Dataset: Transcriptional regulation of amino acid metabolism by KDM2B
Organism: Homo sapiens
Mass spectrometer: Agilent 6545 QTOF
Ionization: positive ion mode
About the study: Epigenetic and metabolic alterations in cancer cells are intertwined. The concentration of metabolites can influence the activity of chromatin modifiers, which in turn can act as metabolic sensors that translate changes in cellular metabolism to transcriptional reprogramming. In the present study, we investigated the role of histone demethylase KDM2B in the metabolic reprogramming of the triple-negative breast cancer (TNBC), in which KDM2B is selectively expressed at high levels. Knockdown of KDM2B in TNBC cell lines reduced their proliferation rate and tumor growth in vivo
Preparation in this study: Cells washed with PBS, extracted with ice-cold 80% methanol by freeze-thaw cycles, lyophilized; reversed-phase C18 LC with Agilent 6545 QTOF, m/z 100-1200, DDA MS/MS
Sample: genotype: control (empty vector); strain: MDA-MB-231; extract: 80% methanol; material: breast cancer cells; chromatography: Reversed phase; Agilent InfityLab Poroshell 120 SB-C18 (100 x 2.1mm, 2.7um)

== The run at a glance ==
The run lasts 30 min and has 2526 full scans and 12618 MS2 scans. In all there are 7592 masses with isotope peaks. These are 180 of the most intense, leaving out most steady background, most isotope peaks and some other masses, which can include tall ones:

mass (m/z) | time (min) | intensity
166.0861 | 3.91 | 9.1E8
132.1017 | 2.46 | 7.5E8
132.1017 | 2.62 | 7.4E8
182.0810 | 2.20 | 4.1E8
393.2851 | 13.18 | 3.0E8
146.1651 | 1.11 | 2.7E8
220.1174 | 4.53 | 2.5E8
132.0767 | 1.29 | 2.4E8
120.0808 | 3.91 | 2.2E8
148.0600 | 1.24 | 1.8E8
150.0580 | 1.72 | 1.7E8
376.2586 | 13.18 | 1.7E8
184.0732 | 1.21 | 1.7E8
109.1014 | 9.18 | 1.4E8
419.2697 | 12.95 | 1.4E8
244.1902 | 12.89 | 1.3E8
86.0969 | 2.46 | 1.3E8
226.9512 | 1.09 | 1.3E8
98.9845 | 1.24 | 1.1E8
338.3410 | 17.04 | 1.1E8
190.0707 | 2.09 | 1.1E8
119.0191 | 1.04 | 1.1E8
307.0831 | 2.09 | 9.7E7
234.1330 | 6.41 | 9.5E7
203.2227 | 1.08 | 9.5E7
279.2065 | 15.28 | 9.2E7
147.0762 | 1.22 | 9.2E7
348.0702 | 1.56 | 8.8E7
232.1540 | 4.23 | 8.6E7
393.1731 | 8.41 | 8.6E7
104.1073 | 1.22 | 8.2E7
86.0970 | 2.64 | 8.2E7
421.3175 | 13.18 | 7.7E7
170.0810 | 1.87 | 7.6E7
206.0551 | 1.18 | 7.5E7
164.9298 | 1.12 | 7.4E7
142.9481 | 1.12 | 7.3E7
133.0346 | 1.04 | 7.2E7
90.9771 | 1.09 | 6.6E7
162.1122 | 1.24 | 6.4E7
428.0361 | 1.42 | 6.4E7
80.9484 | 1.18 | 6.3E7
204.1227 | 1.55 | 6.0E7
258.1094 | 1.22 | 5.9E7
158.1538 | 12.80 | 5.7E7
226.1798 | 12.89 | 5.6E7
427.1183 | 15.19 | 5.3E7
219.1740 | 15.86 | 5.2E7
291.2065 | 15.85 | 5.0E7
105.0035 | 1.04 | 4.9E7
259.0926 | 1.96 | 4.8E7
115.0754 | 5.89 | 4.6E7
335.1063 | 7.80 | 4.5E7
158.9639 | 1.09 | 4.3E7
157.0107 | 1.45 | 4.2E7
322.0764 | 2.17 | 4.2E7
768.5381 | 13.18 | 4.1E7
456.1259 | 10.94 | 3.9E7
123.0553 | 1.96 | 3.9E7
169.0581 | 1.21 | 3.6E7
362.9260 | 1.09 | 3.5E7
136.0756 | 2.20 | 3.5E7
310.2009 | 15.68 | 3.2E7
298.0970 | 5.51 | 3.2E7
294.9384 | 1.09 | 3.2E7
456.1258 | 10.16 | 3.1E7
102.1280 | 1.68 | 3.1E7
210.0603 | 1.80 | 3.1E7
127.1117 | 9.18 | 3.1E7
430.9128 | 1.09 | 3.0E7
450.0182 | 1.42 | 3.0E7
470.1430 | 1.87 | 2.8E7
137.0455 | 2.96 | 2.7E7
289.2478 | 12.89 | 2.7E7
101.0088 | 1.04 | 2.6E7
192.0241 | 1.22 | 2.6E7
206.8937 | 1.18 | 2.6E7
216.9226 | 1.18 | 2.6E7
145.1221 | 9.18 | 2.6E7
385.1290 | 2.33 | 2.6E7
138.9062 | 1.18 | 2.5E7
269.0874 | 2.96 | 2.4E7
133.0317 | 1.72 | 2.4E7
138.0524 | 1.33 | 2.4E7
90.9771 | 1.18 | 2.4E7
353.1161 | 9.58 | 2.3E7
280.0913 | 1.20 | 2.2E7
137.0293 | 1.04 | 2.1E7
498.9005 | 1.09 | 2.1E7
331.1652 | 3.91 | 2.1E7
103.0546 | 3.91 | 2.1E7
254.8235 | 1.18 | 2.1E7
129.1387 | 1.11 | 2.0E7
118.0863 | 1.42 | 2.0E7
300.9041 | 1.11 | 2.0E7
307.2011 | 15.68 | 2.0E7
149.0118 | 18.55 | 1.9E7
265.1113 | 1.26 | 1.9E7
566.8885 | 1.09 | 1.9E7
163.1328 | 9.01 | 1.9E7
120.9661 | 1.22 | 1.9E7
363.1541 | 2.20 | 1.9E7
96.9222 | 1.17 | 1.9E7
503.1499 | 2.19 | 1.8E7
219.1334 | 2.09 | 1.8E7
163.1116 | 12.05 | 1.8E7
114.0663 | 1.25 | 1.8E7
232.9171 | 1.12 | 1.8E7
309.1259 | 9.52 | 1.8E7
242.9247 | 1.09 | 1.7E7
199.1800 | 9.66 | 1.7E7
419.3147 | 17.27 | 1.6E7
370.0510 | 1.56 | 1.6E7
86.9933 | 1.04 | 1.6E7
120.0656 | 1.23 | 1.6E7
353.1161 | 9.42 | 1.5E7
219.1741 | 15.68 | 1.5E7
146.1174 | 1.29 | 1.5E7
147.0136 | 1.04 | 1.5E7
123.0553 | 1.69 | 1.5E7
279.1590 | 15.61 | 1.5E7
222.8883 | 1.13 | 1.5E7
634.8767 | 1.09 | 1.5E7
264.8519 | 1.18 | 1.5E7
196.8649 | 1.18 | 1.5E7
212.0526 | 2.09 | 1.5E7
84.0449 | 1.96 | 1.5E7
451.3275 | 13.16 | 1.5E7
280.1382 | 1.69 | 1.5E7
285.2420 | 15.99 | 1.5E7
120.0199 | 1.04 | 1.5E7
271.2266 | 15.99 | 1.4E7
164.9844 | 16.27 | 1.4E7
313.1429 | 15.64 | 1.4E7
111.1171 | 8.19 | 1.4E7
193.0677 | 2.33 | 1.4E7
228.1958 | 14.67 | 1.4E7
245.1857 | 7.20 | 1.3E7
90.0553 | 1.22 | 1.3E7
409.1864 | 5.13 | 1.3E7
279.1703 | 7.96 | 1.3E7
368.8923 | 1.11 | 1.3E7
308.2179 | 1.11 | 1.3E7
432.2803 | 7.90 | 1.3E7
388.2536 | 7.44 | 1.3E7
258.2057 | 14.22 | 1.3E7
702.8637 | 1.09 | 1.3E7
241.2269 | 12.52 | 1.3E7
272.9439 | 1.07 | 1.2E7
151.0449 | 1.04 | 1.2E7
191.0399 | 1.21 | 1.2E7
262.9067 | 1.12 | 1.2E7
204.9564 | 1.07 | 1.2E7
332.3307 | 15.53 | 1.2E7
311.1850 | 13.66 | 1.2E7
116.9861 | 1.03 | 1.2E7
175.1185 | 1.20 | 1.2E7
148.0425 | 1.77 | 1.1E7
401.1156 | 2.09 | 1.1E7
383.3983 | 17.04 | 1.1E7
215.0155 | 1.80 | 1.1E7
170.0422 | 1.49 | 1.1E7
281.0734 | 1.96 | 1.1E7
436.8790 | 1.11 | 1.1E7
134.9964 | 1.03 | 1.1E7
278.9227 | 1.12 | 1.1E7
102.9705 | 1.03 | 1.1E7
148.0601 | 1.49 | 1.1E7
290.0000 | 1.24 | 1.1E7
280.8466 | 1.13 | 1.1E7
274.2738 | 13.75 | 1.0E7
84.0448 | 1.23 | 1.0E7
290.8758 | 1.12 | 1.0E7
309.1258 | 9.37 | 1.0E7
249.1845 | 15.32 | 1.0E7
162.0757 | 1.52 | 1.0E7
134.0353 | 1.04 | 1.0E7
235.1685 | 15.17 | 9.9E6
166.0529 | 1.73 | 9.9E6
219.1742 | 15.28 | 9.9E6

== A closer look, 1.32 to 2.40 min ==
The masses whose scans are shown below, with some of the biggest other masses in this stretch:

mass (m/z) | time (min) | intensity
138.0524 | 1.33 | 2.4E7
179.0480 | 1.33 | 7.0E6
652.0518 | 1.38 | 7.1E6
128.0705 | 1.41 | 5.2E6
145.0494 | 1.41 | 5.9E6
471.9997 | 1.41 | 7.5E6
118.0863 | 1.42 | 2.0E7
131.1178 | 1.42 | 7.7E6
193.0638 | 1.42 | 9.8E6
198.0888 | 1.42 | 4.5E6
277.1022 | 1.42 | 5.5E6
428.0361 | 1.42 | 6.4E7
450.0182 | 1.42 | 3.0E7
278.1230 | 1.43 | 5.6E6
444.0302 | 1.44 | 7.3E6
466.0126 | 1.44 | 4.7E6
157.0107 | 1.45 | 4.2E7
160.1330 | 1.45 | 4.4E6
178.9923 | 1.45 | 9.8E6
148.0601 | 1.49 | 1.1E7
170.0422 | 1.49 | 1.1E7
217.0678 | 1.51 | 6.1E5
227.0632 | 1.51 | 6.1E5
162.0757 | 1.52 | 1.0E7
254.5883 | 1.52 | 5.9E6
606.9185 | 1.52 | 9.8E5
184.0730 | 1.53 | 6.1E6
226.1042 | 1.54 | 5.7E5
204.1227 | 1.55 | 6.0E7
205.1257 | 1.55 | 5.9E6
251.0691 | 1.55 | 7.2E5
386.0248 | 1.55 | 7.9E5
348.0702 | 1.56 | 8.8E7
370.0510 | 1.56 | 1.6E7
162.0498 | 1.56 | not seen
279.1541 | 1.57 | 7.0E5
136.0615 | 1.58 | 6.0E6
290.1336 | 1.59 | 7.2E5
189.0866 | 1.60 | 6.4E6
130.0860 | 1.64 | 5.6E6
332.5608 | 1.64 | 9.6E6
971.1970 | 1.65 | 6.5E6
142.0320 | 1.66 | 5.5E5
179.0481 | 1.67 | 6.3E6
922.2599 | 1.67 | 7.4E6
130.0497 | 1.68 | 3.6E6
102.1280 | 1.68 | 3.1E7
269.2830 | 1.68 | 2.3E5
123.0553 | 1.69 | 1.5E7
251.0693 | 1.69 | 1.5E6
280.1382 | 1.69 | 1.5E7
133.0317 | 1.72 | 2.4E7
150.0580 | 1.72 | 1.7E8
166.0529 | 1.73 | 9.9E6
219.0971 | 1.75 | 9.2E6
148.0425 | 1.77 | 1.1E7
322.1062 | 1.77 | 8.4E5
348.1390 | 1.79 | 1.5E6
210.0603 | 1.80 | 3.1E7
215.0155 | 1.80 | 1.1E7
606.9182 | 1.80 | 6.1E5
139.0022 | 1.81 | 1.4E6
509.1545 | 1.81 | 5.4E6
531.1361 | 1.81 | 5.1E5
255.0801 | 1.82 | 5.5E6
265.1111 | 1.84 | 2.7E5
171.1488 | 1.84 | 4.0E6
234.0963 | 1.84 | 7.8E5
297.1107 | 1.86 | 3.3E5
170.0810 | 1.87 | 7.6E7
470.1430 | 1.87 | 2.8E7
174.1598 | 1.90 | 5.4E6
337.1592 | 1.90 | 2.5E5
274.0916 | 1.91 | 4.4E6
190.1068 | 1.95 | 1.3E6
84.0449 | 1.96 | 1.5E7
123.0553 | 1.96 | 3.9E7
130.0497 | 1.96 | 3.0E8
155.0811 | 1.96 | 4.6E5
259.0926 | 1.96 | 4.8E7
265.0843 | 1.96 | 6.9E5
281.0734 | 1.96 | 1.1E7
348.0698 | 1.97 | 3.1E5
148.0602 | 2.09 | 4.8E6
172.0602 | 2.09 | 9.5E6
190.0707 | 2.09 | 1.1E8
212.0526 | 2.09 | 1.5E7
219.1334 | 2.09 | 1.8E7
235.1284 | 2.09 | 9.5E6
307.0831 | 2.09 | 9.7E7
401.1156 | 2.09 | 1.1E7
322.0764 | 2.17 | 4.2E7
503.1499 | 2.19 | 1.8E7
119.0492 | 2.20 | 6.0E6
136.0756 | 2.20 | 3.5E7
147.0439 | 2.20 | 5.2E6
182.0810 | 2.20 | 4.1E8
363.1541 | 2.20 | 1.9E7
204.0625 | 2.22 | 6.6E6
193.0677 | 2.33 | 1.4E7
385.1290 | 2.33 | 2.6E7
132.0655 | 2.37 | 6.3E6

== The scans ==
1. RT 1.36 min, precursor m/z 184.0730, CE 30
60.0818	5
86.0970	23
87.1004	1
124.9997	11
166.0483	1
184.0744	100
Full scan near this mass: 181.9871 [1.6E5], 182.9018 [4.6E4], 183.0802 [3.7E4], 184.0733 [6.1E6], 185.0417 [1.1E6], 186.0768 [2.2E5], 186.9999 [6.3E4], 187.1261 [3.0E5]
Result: C5H15NO4P, seen as [M]+; assigned to Phosphocholine, C[N+](C)(C)CCOP(=O)([O-])O. Estimated probability 0.96.
Peaks: 184.0744 C5H15NO4P+ (precursor) | 124.9997 C2H6O4P+ | 86.0970 C5H12N+ | 60.0818 C3H10N+ protonated trimethylamine
Chance of each structure for C5H14NO4P [M]+: Phosphocholine, C[N+](C)(C)CCOP(=O)([O-])O (96%) | other (4%)

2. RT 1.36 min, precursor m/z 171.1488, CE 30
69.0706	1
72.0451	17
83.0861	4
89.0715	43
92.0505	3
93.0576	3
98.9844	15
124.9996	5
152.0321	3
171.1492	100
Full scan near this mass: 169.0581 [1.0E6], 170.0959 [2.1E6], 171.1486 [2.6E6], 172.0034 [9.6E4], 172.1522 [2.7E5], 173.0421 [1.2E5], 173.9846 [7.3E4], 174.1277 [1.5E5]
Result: Tentatively 3-Cyclohexyl-1,1-dimethylurea, CN(C)C(=O)NC1CCCCC1 (C9H18N2O, [M+H]+). Estimated probability 0.63.
Peaks: 171.1492 C9H19N2O+ (precursor) | 92.0505 C6H6N+ | 89.0715 C3H9N2O+ | 83.0861 C6H11+ | 72.0451 C3H6NO+
Chance of each structure for C9H18N2O [M+H]+: 3-Cyclohexyl-1,1-dimethylurea, CN(C)C(=O)NC1CCCCC1 (63%) | other (37%)

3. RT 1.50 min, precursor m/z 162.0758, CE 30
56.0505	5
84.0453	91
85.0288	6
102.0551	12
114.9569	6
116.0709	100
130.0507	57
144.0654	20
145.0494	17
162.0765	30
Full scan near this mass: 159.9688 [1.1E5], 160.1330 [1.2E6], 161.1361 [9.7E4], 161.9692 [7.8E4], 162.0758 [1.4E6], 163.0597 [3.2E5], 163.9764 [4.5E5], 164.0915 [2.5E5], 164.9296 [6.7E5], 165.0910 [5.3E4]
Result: [M+H]+, C6H11NO4, COC(=O)CCC(N)C(=O)O, Glutamic acid gamma methyl ester [level 2] A positional isomer or stereoisomer could give the same spectrum.
Peaks: 162.0765 C6H12NO4+ (precursor) | 145.0494 C6H9O4+ | 144.0654 C6H10NO3+ | 130.0507 C5H8NO3+ | 116.0709 C5H10NO2+ | 102.0551 C4H8NO2+ | 85.0288 C4H5O2+ | 84.0453 C4H6NO+ | 56.0505 C3H6N+

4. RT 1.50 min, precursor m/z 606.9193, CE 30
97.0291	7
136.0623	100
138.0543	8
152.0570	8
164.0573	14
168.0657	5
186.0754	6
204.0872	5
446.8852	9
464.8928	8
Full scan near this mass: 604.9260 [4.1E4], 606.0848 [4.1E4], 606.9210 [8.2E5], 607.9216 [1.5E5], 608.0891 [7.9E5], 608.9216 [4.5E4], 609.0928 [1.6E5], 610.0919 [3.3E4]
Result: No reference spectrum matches. Formula: undetermined. Fragments with one fitting formula: 168.0657 C8H10NO3+, 164.0573 C6H6N5O+, 136.0623 C5H6N5+, 97.0291 C5H5O2+. Often a marker: 136.0623 (protonated adenine); isomers are possible.

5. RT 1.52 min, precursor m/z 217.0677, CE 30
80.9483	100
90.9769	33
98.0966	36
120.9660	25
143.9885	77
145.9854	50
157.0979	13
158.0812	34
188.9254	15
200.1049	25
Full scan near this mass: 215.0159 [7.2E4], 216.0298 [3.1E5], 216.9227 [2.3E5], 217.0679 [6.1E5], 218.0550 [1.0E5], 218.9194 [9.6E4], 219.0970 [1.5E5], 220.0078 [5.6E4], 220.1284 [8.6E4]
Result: Ion formula probably C7H14NaO6+. This spectrum alone may not be enough to confirm it. Much of the strong signal is not assigned to this ion.

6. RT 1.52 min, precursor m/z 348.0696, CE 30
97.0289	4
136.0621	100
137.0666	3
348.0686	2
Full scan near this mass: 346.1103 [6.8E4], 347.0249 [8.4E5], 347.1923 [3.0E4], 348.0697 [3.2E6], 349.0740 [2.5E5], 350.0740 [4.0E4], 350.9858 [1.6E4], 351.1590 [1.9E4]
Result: Likely adenosine 5'-monophosphate, Nc1ncnc2c1ncn2C1OC(COP(=O)(O)O)C(O)C1O (C10H14N5O7P, [M+H]+). Estimated probability 0.79. Class: Purine nucleotides.
Peaks: 348.0686 C10H15N5O7P+ (precursor) | 136.0621 C5H6N5+ protonated adenine | 97.0289 C5H5O2+
Chance of each structure for C10H14N5O7P [M+H]+: adenosine 5'-monophosphate, Nc1ncnc2c1ncn2C1OC(COP(=O)(O)O)C(O)C1O (79%) | 2'-Adenylic acid, Nc1ncnc2c1ncn2C1OC(CO)C(O)C1OP(=O)(O)O (5%) | 3'-AMP, Nc1ncnc2c1ncn2C1OC(CO)C(OP(=O)(O)O)C1O (4%) | 7-(5-O-phosphono-ribofuranosyl)-7H-purin-2-amine, N=c1nc2ncn(C3OC(COP(=O)(O)O)C(O)C3O)c2c[nH]1 (3%) | other (9%)

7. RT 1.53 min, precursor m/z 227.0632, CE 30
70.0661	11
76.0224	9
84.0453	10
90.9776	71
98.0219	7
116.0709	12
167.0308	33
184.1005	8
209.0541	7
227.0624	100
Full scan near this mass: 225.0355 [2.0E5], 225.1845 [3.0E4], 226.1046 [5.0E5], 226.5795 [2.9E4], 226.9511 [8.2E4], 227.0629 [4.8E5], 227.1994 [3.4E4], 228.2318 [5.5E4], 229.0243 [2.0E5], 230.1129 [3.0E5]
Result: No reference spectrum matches. Formula: undetermined. Mass differences fit C5H7NO3 to 98.0219. Fragments with one fitting formula: 116.0709 C5H10NO2+.

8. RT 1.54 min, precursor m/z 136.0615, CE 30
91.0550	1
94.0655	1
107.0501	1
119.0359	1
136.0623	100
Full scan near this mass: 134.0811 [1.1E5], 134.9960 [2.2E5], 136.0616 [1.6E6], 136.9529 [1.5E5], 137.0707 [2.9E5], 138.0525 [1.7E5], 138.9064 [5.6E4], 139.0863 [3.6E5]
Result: Elutes with scan 6, whose fragments include this mass, so it may be a piece formed before the scan. From this scan alone: Composition C5H6N5+; not identified further. May be an in-source fragment.

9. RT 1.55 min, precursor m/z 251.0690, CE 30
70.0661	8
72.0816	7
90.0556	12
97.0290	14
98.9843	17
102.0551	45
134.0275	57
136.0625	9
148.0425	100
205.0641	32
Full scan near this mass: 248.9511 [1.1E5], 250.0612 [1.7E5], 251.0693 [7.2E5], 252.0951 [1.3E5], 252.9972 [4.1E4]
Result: Likely formula C8H14N2O5S ([M+H]+, ion C8H15N2O5S+). Estimated probability 0.97. Class: Carboxylic acids and derivatives.
Peaks: 205.0641 C7H13N2O3S+ | 148.0425 C5H10NO2S+ | 134.0275 C4H8NO2S+ | 102.0551 C4H8NO2+ | 97.0290 C5H5O2+ | 90.0556 C3H8NO2+ | 72.0816 C4H10N+ | 70.0661 C4H8N+

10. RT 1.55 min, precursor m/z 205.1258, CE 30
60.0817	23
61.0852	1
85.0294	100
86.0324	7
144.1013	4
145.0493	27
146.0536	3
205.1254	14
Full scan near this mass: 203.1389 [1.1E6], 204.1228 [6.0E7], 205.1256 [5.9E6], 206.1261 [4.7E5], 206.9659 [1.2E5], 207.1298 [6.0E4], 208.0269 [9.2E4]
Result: Composition C9H18NO4+; not identified further. Estimated probability 0.98. Class: Carboxylic acids and derivatives. The selected precursor is its M+1 isotope peak.

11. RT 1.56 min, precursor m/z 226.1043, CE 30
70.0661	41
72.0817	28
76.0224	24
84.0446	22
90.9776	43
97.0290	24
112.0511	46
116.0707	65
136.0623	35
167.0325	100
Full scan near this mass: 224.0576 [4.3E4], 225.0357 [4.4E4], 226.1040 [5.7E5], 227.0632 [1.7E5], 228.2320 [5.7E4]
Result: Likely Acetylcarnitine, CC(=O)OC(CC(=O)O)C[N+](C)(C)C (C9H17NO4, [M+Na]+). This scan alone may not settle the call. Estimated probability 0.75.
Peaks: 167.0325 C6H8NaO4+ | 116.0707 C5H10NO2+ | 97.0290 C5H5O2+ | 84.0446 C4H6NO+ | 72.0817 C4H10N+ | 70.0661 C4H8N+
Chance of each structure for C9H18NO4 [M+Na]+: Acetylcarnitine, CC(=O)OC(CC(=O)O)C[N+](C)(C)C (75%) | other (25%)

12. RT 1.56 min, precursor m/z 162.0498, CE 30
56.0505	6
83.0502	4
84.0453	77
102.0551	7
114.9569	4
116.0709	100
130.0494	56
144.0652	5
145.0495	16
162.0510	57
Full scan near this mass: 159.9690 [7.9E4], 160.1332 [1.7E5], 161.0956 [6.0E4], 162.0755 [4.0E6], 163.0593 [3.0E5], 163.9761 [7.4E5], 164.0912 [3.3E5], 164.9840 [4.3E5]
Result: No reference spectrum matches. Formula: undetermined.

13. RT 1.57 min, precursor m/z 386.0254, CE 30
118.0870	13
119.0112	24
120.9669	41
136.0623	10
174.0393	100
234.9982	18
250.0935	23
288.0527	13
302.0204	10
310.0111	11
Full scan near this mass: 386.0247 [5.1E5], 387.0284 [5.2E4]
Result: Appears at about the same time as scan 6, and the two masses fit one molecule, C10H14N5O7P, as [M+H]+ there and [M+K]+ here. Tentatively adenosine 5'-monophosphate, Nc1ncnc2c1ncn2C1OC(COP(=O)(O)O)C(O)C1O (C10H14N5O7P, [M+K]+). Estimated probability 0.61. Class: Purine nucleotides. This scan alone may not settle the call.
Peaks: 310.0111 C8H10KN5O4P+ | 136.0623 C5H6N5+ | 118.0870 C5H12NO2+
Chance of each structure for C10H14N5O7P [M+K]+: adenosine 5'-monophosphate, Nc1ncnc2c1ncn2C1OC(COP(=O)(O)O)C(O)C1O (61%) | 3'-AMP, Nc1ncnc2c1ncn2C1OC(CO)C(OP(=O)(O)O)C1O (5%) | other (34%)

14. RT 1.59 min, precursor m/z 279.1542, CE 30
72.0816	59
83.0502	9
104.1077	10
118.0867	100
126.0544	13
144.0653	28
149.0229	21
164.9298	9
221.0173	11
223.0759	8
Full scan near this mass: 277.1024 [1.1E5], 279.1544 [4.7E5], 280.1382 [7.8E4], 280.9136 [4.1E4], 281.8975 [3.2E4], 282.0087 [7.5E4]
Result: Ion formula probably C11H23N2O6+. Estimated probability 0.81.
Peaks: 149.0229 C8H5O3+ | 144.0653 C6H10NO3+ | 126.0544 C6H8NO2+ | 118.0867 C5H12NO2+ | 104.1077 C5H14NO+ | 83.0502 C5H7O+ | 72.0816 C4H10N+

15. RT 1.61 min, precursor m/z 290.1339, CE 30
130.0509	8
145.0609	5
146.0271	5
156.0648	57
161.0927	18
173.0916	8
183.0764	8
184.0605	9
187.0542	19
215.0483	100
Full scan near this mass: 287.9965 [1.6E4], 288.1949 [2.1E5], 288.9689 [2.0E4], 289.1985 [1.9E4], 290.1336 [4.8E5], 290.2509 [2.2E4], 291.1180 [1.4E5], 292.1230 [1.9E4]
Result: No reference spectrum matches. Formula: undetermined. Mass differences fit C5H7NO3 to 161.0927. Fragments with one fitting formula: 161.0927 C6H13N2O3+, 145.0609 C5H9N2O3+.

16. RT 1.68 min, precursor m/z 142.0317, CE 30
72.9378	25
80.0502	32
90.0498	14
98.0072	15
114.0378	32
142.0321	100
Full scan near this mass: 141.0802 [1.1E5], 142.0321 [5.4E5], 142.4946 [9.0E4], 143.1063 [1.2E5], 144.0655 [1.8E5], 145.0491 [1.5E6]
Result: Likely formula C6H7NOS ([M+H]+, ion C6H8NOS+). Estimated probability 0.80.
Peaks: 142.0321 C6H8NOS+ (precursor) | 114.0378 C5H8NS+ | 98.0072 C4H4NS+ | 80.0502 C5H6N+

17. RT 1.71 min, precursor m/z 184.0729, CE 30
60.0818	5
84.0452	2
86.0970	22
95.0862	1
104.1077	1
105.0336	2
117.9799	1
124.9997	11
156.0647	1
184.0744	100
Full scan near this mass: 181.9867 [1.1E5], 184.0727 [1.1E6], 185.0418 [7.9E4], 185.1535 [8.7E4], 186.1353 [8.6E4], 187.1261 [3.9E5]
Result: C5H15NO4P, seen as [M]+; assigned to Phosphocholine, C[N+](C)(C)CCOP(=O)([O-])O. Estimated probability 0.93.
Peaks: 184.0744 C5H15NO4P+ (precursor) | 124.9997 C2H6O4P+ | 86.0970 C5H12N+ | 84.0452 C4H6NO+ | 60.0818 C3H10N+ protonated trimethylamine
Chance of each structure for C5H14NO4P [M]+: Phosphocholine, C[N+](C)(C)CCOP(=O)([O-])O (93%) | other (7%)

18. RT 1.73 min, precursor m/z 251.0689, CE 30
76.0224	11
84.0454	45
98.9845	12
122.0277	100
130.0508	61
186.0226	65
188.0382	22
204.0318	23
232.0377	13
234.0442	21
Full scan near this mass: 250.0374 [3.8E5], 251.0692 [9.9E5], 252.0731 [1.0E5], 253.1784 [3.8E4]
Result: Likely gamma-Glutamylcysteine, NC(CCC(=O)NC(CS)C(=O)O)C(=O)O or a close isomer (C8H14N2O5S, [M+H]+). Estimated probability 0.78. Class: Carboxylic acids and derivatives.
Peaks: 234.0442 C8H12NO5S+ | 188.0382 C7H10NO3S+ | 186.0226 C7H8NO3S+ | 130.0508 C5H8NO3+ | 122.0277 C3H8NO2S+ | 84.0454 C4H6NO+ | 76.0224 C2H6NS+
Chance of each structure for C8H14N2O5S [M+H]+: gamma-Glutamylcysteine, NC(CCC(=O)NC(CS)C(=O)O)C(=O)O (26%) | other (74%)

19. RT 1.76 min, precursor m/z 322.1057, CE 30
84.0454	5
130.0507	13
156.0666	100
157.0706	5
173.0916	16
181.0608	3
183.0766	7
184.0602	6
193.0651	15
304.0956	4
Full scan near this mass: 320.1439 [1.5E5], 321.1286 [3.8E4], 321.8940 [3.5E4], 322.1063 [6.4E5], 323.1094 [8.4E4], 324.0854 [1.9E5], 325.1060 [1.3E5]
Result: Likely formula C11H19N3O6S ([M+H]+, ion C11H20N3O6S+). Estimated probability 1.00. Class: Carboxylic acids and derivatives.
Peaks: 193.0651 C6H13N2O3S+ | 184.0602 C8H10NO4+ | 183.0766 C8H11N2O3+ | 156.0666 C7H10NO3+ | 130.0507 C5H8NO3+ | 84.0454 C4H6NO+
Chance of each structure for C11H19N3O6S [M+H]+: CC(NC(CCC(N)=O)C(=O)O)C(=O)NC(CS)C(=O)O (in silico) (19%) | other (81%)

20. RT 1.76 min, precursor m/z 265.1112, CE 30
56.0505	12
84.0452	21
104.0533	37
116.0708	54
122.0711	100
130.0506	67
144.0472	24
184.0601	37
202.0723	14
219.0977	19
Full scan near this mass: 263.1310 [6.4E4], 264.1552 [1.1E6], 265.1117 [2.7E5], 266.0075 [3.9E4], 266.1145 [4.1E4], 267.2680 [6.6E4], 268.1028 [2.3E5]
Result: Ion formula probably C12H17N4OS+. Much of the strong signal is not assigned to this ion.

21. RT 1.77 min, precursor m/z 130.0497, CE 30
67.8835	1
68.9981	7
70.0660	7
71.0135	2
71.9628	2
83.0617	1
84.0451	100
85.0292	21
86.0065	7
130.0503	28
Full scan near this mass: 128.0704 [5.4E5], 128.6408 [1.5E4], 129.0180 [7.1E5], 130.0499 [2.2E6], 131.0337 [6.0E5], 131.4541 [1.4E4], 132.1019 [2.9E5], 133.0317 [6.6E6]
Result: Composition C5H8NO3+; not identified further. May be an in-source fragment. Estimated probability 1.00.
Peaks: 130.0503 C5H8NO3+ (precursor) | 85.0292 C4H5O2+ | 84.0451 C4H6NO+ | 68.9981 C3HO2+

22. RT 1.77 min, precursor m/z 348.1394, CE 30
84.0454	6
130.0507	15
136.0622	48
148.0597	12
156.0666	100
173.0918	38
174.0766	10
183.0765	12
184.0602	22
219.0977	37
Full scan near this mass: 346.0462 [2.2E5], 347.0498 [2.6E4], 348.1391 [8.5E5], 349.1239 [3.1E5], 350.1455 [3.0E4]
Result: Likely formula C13H21N3O8 ([M+H]+, ion C13H22N3O8+). Estimated probability 0.87. Class: Carboxylic acids and derivatives.
Peaks: 219.0977 C8H15N2O5+ | 184.0602 C8H10NO4+ | 183.0765 C8H11N2O3+ | 174.0766 C7H12NO4+ | 173.0918 C7H13N2O3+ | 156.0666 C7H10NO3+ | 130.0507 C5H8NO3+ | 84.0454 C4H6NO+

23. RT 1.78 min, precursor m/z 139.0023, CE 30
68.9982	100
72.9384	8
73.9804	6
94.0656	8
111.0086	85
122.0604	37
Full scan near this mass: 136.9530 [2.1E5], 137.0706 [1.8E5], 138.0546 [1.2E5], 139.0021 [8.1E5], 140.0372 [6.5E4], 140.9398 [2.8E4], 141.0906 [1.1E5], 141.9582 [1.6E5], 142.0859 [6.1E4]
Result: Composition C6H3O4+; not identified further. This scan alone may not settle the call. Estimated probability 0.97.
Peaks: 111.0086 C5H3O3+ | 68.9982 C3HO2+

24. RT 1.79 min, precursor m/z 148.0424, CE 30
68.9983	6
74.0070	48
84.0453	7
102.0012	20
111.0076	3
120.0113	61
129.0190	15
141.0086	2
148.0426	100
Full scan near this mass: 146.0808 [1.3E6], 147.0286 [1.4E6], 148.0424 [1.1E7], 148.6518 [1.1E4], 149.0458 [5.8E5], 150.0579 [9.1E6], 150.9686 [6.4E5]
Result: Composition C5H10NO2S+; not identified further. Estimated probability 0.92. Class: Carboxylic acids and derivatives. This scan alone may not settle the call.
Peaks: 148.0426 C5H10NO2S+ (precursor) | 120.0113 C3H6NO2S+ | 102.0012 C3H4NOS+ | 84.0453 C4H6NO+ | 74.0070 C2H4NS+ | 68.9983 C3HO2+
Chance of each structure: thiomorpholine-3-carboxylic acid, O=C(O)C1CSCCN1 as [M+H]+ (17%) | Hydroxyethylcysteine, NC(CSCCO)C(=O)O as [M+H-H2O]+ (13%) | other (70%)

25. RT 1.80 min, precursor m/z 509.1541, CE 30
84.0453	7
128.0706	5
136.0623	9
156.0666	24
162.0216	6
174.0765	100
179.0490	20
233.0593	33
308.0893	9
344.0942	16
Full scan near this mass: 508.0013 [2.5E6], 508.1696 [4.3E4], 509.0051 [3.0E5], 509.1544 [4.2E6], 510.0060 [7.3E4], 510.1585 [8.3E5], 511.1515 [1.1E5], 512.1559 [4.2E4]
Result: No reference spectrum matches. Formula: undetermined. Fragments with one fitting formula: 174.0765 C7H12NO4+, 156.0666 C7H10NO3+, 136.0623 C5H6N5+, 128.0706 C6H10NO2+.

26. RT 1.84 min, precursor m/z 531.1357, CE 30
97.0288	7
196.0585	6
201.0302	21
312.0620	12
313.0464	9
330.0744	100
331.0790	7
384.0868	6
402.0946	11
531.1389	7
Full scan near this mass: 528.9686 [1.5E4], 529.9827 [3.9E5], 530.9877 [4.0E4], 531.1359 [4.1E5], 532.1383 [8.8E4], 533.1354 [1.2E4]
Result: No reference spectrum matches. Formula: undetermined. Mass differences fit C5H7NO3 to 402.0946. Fragments with one fitting formula: 97.0288 C5H5O2+.

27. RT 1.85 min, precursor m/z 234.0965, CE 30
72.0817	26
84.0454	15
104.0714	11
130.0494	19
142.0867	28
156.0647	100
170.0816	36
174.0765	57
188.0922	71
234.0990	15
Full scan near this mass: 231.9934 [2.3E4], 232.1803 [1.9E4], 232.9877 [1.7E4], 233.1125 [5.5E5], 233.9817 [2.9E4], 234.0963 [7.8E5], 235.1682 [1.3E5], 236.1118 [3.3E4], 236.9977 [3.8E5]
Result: Likely formula C9H15NO6 ([M+H]+, ion C9H16NO6+). Estimated probability 0.99. Class: Carboxylic acids and derivatives.
Peaks: 234.0990 C9H16NO6+ (precursor) | 188.0922 C8H14NO4+ | 174.0765 C7H12NO4+ | 170.0816 C8H12NO3+ | 142.0867 C7H12NO2+ | 130.0494 C5H8NO3+ | 104.0714 C4H10NO2+ | 84.0454 C4H6NO+ | 72.0817 C4H10N+
Chance of each structure for C9H15NO6 [M+H]+: COC(=O)C(C)NC(CCC(=O)O)C(=O)O (in silico) (19%) | other (81%)

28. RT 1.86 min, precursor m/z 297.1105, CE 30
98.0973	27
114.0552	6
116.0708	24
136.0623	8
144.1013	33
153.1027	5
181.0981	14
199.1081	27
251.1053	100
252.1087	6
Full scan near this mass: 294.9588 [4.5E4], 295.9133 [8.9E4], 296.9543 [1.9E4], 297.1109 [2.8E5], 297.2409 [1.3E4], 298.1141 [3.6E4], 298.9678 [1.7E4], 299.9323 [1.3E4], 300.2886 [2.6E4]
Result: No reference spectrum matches. Formula: undetermined. Fragments with one fitting formula: 136.0623 C5H6N5+, 116.0708 C5H10NO2+, 114.0552 C5H8NO2+, 98.0973 C6H12N+.

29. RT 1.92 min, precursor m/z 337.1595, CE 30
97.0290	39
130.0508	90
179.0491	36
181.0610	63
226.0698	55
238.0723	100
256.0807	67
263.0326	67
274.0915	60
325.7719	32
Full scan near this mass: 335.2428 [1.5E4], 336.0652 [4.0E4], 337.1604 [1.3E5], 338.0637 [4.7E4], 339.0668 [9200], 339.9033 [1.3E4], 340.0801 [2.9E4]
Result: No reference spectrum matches. Formula: undetermined. Fragments with one fitting formula: 130.0508 C5H8NO3+, 97.0290 C5H5O2+.

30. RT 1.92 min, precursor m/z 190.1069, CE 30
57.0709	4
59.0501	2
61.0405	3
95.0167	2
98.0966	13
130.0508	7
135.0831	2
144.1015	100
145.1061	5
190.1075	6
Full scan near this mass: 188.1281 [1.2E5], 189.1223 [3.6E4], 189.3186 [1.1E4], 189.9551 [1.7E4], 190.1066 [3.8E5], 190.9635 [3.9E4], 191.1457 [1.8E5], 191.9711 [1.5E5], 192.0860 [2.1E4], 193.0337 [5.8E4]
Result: Composition C8H16NO4+; not identified further. Estimated probability 0.98. Class: Carboxylic acids and derivatives. This scan alone may not settle the call.
Peaks: 190.1075 C8H16NO4+ (precursor) | 144.1015 C7H14NO2+ | 130.0508 C5H8NO3+ | 98.0966 C6H12N+ | 57.0709 C4H9+

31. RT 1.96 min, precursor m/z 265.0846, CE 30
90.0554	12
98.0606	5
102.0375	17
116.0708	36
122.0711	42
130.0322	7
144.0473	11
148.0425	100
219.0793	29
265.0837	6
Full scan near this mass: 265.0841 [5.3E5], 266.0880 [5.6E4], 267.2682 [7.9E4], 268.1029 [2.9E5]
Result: Likely formula C9H16N2O5S ([M+H]+, ion C9H17N2O5S+). Estimated probability 0.97. Class: Carboxylic acids and derivatives.
Peaks: 265.0837 C9H17N2O5S+ (precursor) | 148.0425 C5H10NO2S+ | 144.0473 C6H10NOS+ | 130.0322 C5H8NOS+ | 116.0708 C5H10NO2+ | 102.0375 C4H8NS+ | 98.0606 C5H8NO+ | 90.0554 C3H8NO2+
Chance of each structure for C9H16N2O5S [M+H]+: CC(NC(=O)C(C)SCC(N)C(=O)O)C(=O)O (in silico) (12%) | other (88%)

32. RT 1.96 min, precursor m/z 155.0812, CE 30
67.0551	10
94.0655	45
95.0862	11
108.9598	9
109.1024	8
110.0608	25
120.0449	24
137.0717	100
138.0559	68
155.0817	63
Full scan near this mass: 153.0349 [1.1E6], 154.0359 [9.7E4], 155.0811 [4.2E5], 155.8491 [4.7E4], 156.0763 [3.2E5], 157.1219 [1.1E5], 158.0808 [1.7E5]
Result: Likely formula C7H10N2O2 ([M+H]+, ion C7H11N2O2+). Estimated probability 0.74.
Peaks: 155.0817 C7H11N2O2+ (precursor) | 138.0559 C7H8NO2+ | 137.0717 C7H9N2O+ | 120.0449 C7H6NO+ | 110.0608 C6H8NO+ | 94.0655 C6H8N+ | 67.0551 C5H7+

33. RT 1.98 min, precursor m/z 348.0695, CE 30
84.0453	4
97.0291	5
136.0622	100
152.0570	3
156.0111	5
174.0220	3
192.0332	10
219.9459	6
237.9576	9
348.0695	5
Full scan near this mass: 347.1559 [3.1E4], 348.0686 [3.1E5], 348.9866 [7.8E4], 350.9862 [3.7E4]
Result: Tentative: adenosine 5'-monophosphate (C10H14N5O7P, [M+H]+), Nc1ncnc2c1ncn2C1OC(COP(=O)(O)O)C(O)C1O, or a close isomer. The isomer 3'-AMP (Nc1ncnc2c1ncn2C1OC(CO)C(OP(=O)(O)O)C1O) fits about as well. Class: Nucleosides, nucleotides, and analogues / Purine nucleotides.
Peaks: 348.0695 C10H15N5O7P+ (precursor) | 136.0622 C5H6N5+ | 97.0291 C5H5O2+

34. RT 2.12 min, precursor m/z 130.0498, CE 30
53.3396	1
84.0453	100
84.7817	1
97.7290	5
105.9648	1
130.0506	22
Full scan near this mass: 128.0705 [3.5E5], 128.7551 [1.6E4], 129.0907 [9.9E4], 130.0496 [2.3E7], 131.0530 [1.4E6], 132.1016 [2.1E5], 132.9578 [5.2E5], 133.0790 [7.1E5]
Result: Composition C5H8NO3+; not identified further. This scan alone may not settle the call. Estimated probability 0.98.
Peaks: 130.0506 C5H8NO3+ (precursor) | 84.0453 C4H6NO+
Chance of each structure for C5H7NO3 [M+H]+: Pyroglutamic acid, O=C1CCC(C(=O)O)N1 (9%) | 4-Oxoproline, O=C1CNC(C(=O)O)C1 (4%) | other (87%)

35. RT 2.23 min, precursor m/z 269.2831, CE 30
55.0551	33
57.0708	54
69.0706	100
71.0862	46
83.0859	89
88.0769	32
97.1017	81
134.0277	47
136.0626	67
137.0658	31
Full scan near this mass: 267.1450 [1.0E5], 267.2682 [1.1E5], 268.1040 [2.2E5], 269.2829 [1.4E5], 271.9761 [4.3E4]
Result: A weak lead: FOH 18:1, C18H36O, [M+H]+. Estimated probability 0.60.
Peaks: 97.1017 C7H13+ | 83.0859 C6H11+ | 71.0862 C5H11+ | 69.0706 C5H9+ | 57.0708 C4H9+ | 55.0551 C4H7+

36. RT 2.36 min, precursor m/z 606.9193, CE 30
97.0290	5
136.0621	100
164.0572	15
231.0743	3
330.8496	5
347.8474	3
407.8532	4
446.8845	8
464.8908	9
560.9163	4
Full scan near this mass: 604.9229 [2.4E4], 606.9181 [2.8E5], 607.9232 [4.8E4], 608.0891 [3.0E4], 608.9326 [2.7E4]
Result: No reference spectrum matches. Formula: undetermined. Fragments with one fitting formula: 164.0572 C6H6N5O+, 136.0621 C5H6N5+, 97.0290 C5H5O2+. Often a marker: 136.0621 (protonated adenine); isomers are possible.

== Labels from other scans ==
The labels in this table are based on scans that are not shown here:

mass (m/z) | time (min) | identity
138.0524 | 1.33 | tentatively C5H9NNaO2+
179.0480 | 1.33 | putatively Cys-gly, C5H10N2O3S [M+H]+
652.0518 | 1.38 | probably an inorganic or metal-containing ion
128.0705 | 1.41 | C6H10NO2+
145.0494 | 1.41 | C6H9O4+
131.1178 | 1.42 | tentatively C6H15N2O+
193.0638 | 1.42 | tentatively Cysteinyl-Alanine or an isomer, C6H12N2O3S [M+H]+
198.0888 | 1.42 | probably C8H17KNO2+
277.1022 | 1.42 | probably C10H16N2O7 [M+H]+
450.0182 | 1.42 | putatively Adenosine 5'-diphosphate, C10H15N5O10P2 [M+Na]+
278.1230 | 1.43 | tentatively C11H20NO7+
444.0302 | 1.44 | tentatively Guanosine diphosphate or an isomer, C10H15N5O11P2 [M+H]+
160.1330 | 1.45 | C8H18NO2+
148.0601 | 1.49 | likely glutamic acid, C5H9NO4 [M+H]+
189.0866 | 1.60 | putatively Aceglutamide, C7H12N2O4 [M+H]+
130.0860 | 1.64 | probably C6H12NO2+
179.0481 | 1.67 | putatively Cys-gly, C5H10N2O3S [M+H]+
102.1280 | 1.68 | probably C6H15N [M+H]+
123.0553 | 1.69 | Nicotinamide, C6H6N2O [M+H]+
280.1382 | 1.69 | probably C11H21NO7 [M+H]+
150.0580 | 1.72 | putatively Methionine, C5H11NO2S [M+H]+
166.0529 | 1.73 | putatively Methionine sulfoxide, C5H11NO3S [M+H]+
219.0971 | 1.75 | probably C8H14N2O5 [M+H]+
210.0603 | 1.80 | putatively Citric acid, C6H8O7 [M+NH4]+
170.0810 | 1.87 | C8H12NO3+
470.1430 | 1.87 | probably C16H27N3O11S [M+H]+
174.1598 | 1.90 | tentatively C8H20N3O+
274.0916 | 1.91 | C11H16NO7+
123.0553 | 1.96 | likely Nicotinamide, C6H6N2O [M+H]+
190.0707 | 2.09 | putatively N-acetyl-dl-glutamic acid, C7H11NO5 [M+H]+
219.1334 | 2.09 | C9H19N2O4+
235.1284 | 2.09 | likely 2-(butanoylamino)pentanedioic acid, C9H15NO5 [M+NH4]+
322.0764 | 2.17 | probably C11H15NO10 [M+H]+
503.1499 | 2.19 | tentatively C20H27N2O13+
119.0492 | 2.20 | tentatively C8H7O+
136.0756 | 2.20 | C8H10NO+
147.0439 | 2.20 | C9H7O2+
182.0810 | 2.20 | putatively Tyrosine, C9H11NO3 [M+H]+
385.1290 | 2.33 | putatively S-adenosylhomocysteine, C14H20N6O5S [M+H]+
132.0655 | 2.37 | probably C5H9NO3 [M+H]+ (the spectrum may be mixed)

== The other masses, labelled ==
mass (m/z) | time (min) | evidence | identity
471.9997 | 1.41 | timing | probably [M+2Na-H]+ of the molecule that gives 450.0182 (putatively Adenosine 5'-diphosphate)
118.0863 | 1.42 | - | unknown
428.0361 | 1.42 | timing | probably [M+H]+ of the molecule that gives 450.0182 (putatively Adenosine 5'-diphosphate)
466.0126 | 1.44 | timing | probably [M+Na]+ of the molecule that gives 444.0302 (tentatively Guanosine diphosphate or an isomer)
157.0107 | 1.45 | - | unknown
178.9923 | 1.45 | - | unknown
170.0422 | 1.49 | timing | probably [M+Na]+ of the molecule that gives 148.0601 (likely glutamic acid)
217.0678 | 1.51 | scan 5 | tentatively C7H14NaO6+ (the spectrum may be mixed)
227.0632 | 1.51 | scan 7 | unknown
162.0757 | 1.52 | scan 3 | putatively Glutamic acid gamma methyl ester, C6H11NO4 [M+H]+
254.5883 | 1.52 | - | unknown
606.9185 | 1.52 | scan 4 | unknown
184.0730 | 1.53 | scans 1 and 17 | Phosphocholine, C5H15NO4P [M]+
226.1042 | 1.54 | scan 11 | likely Acetylcarnitine, C9H17NO4 [M+Na]+
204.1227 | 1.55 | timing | probably [M+H]+ of the molecule that gives 226.1042 (likely Acetylcarnitine)
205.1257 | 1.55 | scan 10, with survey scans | probably an isotope peak of 204.1227
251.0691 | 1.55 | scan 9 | probably C8H14N2O5S [M+H]+
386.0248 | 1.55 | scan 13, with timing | probably [M+K]+ of the molecule that gives 348.0702 (likely adenosine 5'-monophosphate)
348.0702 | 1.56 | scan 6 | likely adenosine 5'-monophosphate, C10H14N5O7P [M+H]+
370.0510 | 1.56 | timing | probably [M+Na]+ of the molecule that gives 348.0702 (likely adenosine 5'-monophosphate)
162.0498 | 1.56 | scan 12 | unknown
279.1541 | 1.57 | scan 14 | tentatively C11H23N2O6+
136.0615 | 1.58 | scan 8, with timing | C5H6N5+, probably an in-source fragment of the molecule that gives 348.0702 (likely adenosine 5'-monophosphate)
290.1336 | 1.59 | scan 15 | unknown
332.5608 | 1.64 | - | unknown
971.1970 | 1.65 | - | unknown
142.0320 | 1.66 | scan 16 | probably C6H7NOS [M+H]+
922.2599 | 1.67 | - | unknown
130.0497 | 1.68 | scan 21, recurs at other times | C5H8NO3+ (perhaps background, or a peak's tail)
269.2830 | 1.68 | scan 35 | tentatively FOH 18:1, C18H36O [M+H]+
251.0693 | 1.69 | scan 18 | likely gamma-Glutamylcysteine or an isomer, C8H14N2O5S [M+H]+
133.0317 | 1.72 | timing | probably [M+H-NH3]+ of the molecule that gives 150.0580 (putatively Methionine)
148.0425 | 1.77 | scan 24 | probably C5H10NO2S+
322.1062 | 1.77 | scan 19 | probably C11H19N3O6S [M+H]+
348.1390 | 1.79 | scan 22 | probably C13H21N3O8 [M+H]+
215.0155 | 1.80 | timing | probably [M+Na]+ of the molecule that gives 210.0603 (putatively Citric acid)
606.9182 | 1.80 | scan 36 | unknown
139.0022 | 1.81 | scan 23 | probably C6H3O4+
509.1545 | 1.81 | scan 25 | unknown
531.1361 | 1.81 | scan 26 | unknown
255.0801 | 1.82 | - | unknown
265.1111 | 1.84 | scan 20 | tentatively C12H17N4OS+ (the spectrum may be mixed)
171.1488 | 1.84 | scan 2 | tentatively 3-Cyclohexyl-1,1-dimethylurea, C9H18N2O [M+H]+
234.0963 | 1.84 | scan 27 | probably C9H15NO6 [M+H]+
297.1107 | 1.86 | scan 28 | unknown
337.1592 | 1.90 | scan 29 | unknown
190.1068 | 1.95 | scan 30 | probably C8H16NO4+
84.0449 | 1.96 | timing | probably an in-source fragment of the molecule that gives 130.0497 (C5H7NO3)
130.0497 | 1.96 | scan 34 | probably C5H8NO3+, which with 259.0926, 281.0734 and 84.0449 fits [M+H]+ of C5H7NO3
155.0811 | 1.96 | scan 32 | probably C7H10N2O2 [M+H]+
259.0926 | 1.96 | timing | probably [2M+H]+ of the molecule that gives 130.0497 (C5H7NO3)
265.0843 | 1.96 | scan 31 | probably C9H16N2O5S [M+H]+
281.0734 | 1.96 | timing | probably [2M+Na]+ of the molecule that gives 130.0497 (C5H7NO3)
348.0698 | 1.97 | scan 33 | tentatively adenosine 5'-monophosphate or an isomer, C10H14N5O7P [M+H]+
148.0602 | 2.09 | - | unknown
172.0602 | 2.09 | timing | probably [M+H-H2O]+ of the molecule that gives 190.0707 (putatively N-acetyl-dl-glutamic acid)
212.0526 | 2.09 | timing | probably [M+Na]+ of the molecule that gives 190.0707 (putatively N-acetyl-dl-glutamic acid)
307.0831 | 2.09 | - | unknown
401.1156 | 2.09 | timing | probably [2M+Na]+ of the molecule that gives 190.0707 (putatively N-acetyl-dl-glutamic acid)
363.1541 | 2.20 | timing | probably [2M+H]+ of the molecule that gives 182.0810 (putatively Tyrosine)
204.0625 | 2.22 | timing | probably [M+Na]+ of the molecule that gives 182.0810 (putatively Tyrosine)
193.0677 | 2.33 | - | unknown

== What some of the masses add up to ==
- At 1.42 min, 3 masses probably come from one molecule, putatively Adenosine 5'-diphosphate (C10H15N5O10P2): 450.0182 [M+Na]+, 428.0361 [M+H]+ and 471.9997 [M+2Na-H]+.
- At 1.44 min, 2 masses probably come from one molecule, tentatively Guanosine diphosphate or an isomer (C10H15N5O11P2): 444.0302 [M+H]+ and 466.0126 [M+Na]+.
- At 1.49 min, 2 masses probably come from one molecule, likely glutamic acid (C5H9NO4): 148.0601 [M+H]+ and 170.0422 [M+Na]+.
- At 1.54 min, 2 masses probably come from one molecule, likely Acetylcarnitine (C9H17NO4): 226.1042 [M+Na]+ and 204.1227 [M+H]+.
- At 1.56 min, 4 masses probably come from one molecule, likely adenosine 5'-monophosphate (C10H14N5O7P): 348.0702 [M+H]+, 370.0510 [M+Na]+, 386.0248 [M+K]+ and 136.0615 fragment.
- At 1.72 min, 2 masses probably come from one molecule, putatively Methionine (C5H11NO2S): 150.0580 [M+H]+ and 133.0317 [M+H-NH3]+.
- At 1.80 min, 2 masses probably come from one molecule, putatively Citric acid (C6H8O7): 210.0603 [M+NH4]+ and 215.0155 [M+Na]+.
- At 1.96 min, 4 masses probably come from one molecule, C5H7NO3: 130.0497 [M+H]+, 259.0926 [2M+H]+, 281.0734 [2M+Na]+ and 84.0449 fragment.
- At 2.09 min, 4 masses probably come from one molecule, putatively N-acetyl-dl-glutamic acid (C7H11NO5): 190.0707 [M+H]+, 212.0526 [M+Na]+, 172.0602 [M+H-H2O]+ and 401.1156 [2M+Na]+.
- At 2.20 min, 3 masses probably come from one molecule, putatively Tyrosine (C9H11NO3): 182.0810 [M+H]+, 204.0625 [M+Na]+ and 363.1541 [2M+H]+.